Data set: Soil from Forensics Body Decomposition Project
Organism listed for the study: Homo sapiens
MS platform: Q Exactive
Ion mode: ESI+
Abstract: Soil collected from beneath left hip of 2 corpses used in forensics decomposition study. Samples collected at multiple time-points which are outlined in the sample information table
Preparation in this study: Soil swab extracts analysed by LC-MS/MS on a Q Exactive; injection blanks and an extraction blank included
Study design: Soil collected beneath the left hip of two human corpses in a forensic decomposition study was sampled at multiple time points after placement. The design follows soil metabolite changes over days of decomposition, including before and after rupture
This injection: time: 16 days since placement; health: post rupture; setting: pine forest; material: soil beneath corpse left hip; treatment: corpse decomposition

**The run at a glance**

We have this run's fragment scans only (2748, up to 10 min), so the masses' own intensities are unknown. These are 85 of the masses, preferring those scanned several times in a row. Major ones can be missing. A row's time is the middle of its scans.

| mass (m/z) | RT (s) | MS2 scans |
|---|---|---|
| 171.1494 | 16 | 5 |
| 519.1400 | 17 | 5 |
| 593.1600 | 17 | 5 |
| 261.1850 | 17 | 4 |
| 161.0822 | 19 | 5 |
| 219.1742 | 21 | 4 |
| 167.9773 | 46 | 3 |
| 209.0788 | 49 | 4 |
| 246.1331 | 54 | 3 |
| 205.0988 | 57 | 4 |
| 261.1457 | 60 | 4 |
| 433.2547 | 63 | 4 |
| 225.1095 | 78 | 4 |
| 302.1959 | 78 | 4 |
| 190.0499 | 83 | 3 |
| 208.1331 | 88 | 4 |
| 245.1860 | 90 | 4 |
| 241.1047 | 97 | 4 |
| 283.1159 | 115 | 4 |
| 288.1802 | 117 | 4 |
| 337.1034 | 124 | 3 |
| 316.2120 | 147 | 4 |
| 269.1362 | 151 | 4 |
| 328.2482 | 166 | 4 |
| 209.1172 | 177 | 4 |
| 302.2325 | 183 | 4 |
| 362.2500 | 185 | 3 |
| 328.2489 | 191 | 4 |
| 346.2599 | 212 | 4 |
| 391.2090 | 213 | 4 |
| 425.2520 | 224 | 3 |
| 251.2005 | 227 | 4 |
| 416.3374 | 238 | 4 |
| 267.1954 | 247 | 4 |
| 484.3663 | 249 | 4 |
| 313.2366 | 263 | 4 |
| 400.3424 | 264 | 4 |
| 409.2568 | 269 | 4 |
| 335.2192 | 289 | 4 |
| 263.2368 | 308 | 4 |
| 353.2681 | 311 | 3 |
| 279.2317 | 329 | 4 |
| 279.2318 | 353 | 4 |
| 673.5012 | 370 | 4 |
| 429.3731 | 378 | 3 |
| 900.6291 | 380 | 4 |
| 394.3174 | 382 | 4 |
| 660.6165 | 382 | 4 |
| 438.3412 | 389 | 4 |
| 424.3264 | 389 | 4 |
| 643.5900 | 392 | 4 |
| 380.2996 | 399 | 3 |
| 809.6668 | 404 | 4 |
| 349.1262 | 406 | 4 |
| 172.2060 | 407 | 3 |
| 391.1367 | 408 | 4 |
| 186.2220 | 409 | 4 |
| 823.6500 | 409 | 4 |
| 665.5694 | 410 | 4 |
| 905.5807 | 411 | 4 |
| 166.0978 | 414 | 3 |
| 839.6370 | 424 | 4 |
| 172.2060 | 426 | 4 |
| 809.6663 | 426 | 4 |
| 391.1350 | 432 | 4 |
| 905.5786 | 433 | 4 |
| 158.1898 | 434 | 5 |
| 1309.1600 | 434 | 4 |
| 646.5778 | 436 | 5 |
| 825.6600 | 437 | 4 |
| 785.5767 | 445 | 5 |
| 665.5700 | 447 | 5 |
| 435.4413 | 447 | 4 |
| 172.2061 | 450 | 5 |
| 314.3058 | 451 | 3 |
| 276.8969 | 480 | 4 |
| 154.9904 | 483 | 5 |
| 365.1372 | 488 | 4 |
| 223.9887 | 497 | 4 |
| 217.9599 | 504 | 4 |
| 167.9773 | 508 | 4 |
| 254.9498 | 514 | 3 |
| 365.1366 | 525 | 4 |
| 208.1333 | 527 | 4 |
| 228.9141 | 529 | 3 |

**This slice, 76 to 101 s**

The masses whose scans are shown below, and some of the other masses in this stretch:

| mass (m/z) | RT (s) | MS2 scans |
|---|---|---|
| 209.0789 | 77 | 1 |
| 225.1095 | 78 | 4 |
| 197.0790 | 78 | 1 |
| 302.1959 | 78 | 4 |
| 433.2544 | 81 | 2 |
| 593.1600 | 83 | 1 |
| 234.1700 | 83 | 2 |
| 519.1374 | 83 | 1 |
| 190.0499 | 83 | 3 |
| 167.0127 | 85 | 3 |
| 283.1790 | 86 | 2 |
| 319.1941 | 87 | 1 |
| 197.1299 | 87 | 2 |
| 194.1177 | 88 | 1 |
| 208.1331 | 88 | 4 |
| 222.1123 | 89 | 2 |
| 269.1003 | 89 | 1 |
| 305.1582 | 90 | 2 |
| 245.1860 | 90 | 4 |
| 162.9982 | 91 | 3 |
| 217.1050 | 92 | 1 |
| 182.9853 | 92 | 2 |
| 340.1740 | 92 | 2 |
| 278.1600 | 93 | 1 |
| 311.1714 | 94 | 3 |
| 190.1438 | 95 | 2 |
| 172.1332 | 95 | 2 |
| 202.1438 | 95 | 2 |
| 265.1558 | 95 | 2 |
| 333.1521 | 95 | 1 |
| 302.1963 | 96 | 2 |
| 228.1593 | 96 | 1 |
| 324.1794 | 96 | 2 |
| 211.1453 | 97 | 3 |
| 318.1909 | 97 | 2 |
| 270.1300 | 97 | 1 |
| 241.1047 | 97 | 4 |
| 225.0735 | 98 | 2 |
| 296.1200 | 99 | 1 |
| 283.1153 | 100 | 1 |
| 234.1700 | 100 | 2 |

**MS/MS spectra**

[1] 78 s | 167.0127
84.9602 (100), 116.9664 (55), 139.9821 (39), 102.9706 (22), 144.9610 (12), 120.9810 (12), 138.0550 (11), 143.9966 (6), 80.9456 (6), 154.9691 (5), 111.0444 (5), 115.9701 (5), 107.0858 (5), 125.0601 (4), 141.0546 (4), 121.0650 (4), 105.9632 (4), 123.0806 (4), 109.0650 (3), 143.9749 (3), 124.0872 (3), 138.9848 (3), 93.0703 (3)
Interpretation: Likely inorganic or metal-containing ion. (p = 0.80)

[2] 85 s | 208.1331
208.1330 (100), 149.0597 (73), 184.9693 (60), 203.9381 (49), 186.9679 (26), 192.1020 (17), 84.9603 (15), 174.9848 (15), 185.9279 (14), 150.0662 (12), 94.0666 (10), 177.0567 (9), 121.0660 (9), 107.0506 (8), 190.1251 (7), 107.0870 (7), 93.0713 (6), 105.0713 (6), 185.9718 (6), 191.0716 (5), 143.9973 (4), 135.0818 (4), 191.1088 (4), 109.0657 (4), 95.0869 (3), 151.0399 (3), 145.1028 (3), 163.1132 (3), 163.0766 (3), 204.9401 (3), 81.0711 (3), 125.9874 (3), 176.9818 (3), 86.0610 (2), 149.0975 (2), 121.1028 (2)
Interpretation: Tentative composition C12H18NO2+.

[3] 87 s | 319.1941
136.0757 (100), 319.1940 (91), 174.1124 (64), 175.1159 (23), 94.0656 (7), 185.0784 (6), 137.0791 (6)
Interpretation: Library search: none. No confident formula. Low-mass fragments fit 94.0656 C6H8N+.

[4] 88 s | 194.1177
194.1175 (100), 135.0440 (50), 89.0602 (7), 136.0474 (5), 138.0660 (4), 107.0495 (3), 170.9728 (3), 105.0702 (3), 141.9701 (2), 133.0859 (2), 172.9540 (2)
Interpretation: The ion is C11H16NO2+. (p = 0.99).
Annotated peaks:
  105.0702 C8H9+ (loss of C3H7NO2)
  107.0495 C7H7O+ (loss of C4H9NO)
  135.0440 C8H7O2+ (loss of C3H9N)
  194.1175 C11H16NO2+ (precursor)

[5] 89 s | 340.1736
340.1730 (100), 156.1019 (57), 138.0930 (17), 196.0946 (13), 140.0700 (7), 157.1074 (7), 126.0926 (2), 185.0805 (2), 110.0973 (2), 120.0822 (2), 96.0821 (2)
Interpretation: Tentative composition C15H27NNaO6+. (p = 0.73).
Annotated peaks:
  140.0700 C7H10NO2+
  156.1019 C8H14NO2+
  196.0946 C8H15NNaO3+
  340.1730 C15H27NNaO6+ (precursor)

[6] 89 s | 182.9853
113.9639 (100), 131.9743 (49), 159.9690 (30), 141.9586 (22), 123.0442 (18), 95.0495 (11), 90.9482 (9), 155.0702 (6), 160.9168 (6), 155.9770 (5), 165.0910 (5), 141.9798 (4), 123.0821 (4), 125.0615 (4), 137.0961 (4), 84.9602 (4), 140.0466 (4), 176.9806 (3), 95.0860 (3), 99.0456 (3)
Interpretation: Probably not a sample metabolite as such: iron adduct ion, FeC5H7N2O2+. A better scan would help confirm this. (p = 0.92)

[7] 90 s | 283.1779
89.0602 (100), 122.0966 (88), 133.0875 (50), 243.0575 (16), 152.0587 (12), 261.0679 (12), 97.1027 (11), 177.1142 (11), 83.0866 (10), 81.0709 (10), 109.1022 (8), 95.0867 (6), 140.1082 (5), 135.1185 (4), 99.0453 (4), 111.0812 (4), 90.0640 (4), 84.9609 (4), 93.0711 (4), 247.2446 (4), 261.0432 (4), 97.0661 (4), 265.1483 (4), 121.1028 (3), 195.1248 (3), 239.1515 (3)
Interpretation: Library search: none. No confident formula. Low-mass fragments fit 122.0966 C8H12N+, 89.0602 C4H9O2+.

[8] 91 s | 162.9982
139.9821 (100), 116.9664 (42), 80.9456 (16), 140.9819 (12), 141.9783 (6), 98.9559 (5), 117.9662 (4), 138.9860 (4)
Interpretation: Likely inorganic or metal-containing ion. (p = 0.80)

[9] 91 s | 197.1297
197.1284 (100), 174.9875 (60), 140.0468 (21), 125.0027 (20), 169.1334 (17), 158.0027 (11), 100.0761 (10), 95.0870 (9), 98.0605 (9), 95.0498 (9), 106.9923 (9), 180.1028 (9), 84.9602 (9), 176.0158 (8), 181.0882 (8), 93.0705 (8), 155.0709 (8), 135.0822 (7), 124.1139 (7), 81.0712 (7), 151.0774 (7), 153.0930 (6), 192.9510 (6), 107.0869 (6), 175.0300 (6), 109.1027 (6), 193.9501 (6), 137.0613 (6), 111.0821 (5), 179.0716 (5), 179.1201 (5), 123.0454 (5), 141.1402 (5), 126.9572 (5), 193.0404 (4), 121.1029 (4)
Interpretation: Tentative composition C10H17N2O2+.

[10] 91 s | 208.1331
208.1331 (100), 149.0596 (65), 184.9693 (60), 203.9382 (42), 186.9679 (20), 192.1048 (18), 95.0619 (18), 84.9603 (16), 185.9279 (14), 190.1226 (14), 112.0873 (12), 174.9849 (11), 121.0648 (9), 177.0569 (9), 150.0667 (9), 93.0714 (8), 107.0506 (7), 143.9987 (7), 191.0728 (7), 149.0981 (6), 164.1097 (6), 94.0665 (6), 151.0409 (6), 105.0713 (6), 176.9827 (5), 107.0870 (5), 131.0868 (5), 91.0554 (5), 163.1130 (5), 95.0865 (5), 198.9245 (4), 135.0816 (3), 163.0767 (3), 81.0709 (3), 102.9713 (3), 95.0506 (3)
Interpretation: Tentative composition C12H18NO2+. Some main peaks are unassigned, so the spectrum may be mixed.

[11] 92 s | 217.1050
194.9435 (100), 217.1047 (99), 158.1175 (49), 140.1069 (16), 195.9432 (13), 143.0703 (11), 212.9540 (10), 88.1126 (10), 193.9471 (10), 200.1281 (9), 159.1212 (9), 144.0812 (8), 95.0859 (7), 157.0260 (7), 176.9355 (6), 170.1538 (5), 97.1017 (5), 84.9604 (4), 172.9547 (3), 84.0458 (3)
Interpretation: Likely inorganic or metal-containing ion. A better scan would help confirm this. (p = 0.78)

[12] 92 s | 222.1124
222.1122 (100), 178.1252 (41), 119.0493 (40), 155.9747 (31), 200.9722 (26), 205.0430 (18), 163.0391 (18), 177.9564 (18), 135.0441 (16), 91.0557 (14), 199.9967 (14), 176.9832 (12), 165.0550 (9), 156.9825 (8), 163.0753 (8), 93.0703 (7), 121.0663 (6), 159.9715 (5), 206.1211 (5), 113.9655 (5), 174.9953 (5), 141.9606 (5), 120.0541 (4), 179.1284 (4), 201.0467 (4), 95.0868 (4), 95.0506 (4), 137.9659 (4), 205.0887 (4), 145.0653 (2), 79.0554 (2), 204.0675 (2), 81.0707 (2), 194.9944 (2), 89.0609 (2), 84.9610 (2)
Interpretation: The ion is C12H16NO3+.

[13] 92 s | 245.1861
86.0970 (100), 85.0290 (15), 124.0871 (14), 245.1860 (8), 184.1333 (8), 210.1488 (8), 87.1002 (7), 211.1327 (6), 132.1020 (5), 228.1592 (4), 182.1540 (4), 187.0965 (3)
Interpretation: Tentatively Leucylleucine, CC(C)CC(N)C(=O)NC(CC(C)C)C(=O)O or a related isomer (C12H24N2O3, [M+H]+). (p = 0.50). Likely class: Carboxylic acids and derivatives.
Annotated peaks:
  85.0290 C4H5O2+
  86.0970 C5H12N+
  132.1020 C6H14NO2+
  184.1333 C10H18NO2+ (loss of C2H7NO)
  210.1488 C12H20NO2+ (loss of H2O + NH3)
  228.1592 C12H22NO3+ (loss of NH3)
  245.1860 C12H25N2O3+ (precursor)

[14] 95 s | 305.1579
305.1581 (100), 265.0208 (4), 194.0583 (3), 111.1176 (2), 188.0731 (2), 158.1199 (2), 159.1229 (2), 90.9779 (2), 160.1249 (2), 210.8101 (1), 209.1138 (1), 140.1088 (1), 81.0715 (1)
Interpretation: Tentative composition C12H26NaO7+. This ion alone may not settle the call.

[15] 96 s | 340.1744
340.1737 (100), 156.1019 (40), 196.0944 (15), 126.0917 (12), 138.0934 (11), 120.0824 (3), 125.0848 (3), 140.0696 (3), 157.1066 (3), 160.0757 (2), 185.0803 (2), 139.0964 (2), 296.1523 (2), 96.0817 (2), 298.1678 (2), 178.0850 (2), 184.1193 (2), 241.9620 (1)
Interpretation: Tentative composition C15H27NNaO6+. (p = 0.73).
Annotated peaks:
  96.0817 C6H10N+
  126.0917 C7H12NO+
  156.1019 C8H14NO2+
  160.0757 C10H10NO+
  178.0850 C8H13NNaO2+
  185.0803 C9H13O4+
  196.0944 C8H15NNaO3+
  340.1737 C15H27NNaO6+ (precursor)

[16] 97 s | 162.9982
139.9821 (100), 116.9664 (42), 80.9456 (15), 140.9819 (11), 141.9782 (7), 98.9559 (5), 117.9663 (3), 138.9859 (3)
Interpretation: Likely inorganic or metal-containing ion. (p = 0.80)

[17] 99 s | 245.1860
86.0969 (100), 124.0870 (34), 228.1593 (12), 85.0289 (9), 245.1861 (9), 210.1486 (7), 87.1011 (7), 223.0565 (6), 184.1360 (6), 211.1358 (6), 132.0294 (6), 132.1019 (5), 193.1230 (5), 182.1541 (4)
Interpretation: [M+H]+ of C12H24N2O3; probably Leucylleucine, CC(C)CC(N)C(=O)NC(CC(C)C)C(=O)O or a near isomer. (p = 0.73). Likely class: Carboxylic acids and derivatives.
Candidates for C12H24N2O3 [M+H]+, with the chance of each:
  Leucylleucine, CC(C)CC(N)C(=O)NC(CC(C)C)C(=O)O: 50%
  H-Leu-Ile-OH, CCC(C)C(NC(=O)C(N)CC(C)C)C(=O)O: 5%
  H-Ile-Leu-OH, CCC(C)C(N)C(=O)NC(CC(C)C)C(=O)O: 4%
  Isoleucylisoleucine, CCC(C)C(N)C(=O)NC(C(=O)O)C(C)CC: 3%
  other: 38%
Annotated peaks:
  85.0289 C4H5O2+
  86.0969 C5H12N+
  132.1019 C6H14NO2+
  182.1541 C11H20NO+ (loss of CH5NO2)
  210.1486 C12H20NO2+ (loss of H2O + NH3)
  228.1593 C12H22NO3+ (loss of NH3)
  245.1861 C12H25N2O3+ (precursor)

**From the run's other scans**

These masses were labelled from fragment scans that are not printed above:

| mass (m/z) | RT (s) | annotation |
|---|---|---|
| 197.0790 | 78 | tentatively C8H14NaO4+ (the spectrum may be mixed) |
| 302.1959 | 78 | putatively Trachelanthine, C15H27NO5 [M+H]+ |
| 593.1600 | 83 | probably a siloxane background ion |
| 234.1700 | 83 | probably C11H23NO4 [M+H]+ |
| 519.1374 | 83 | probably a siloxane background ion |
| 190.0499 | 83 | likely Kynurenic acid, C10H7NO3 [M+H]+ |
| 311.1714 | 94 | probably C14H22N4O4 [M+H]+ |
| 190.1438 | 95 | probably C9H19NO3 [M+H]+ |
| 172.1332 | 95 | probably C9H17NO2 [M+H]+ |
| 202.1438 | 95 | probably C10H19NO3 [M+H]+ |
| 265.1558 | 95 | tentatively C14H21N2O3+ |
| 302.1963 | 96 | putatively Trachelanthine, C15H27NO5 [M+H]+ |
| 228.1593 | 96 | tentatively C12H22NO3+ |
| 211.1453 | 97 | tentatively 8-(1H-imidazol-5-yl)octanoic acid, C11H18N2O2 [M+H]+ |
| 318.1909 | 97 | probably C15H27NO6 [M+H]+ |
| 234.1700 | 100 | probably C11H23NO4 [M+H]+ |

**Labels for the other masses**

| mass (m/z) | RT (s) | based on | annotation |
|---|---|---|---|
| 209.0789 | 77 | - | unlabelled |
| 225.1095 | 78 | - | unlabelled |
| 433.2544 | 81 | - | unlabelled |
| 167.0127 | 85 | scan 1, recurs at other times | probably an inorganic or metal-containing ion (perhaps background, or a peak's tail) |
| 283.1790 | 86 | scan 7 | unlabelled |
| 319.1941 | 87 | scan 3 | unlabelled |
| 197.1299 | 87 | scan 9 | tentatively C10H17N2O2+ |
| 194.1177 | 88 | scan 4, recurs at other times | C11H16NO2+ (perhaps background, or a peak's tail) |
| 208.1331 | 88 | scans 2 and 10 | tentatively C12H18NO2+ |
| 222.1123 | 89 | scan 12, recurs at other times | probably C12H16NO3+ (perhaps background, or a peak's tail) |
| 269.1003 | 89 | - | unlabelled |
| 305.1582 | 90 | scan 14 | tentatively C12H26NaO7+ |
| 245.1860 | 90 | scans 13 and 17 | likely Leucylleucine or an isomer, C12H24N2O3 [M+H]+ |
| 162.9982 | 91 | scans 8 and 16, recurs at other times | probably an inorganic or metal-containing ion (perhaps background, or a peak's tail) |
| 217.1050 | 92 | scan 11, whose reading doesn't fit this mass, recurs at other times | unlabelled (perhaps background, or a peak's tail) |
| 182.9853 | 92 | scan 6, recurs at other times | probably an iron adduct ion (perhaps background, or a peak's tail) |
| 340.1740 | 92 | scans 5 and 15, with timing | probably [M+Na]+ of the molecule that gives 318.1909 (C15H27NO6) |
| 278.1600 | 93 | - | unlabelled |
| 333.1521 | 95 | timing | probably [M+Na]+ of the molecule that gives 311.1714 (C14H22N4O4) |
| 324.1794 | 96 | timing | probably [M+Na]+ of the molecule that gives 302.1963 (putatively Trachelanthine) |
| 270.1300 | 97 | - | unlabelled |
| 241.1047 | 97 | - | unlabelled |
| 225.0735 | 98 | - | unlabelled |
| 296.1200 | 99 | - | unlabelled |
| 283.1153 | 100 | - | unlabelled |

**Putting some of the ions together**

- At 94 s, 2 masses probably come from one molecule, C14H22N4O4: 311.1714 [M+H]+ and 333.1521 [M+Na]+.
- At 96 s, 2 masses probably come from one molecule, putatively Trachelanthine (C15H27NO5): 302.1963 [M+H]+ and 324.1794 [M+Na]+.
- At 97 s, 2 masses probably come from one molecule, C15H27NO6: 318.1909 [M+H]+ and 340.1740 [M+Na]+.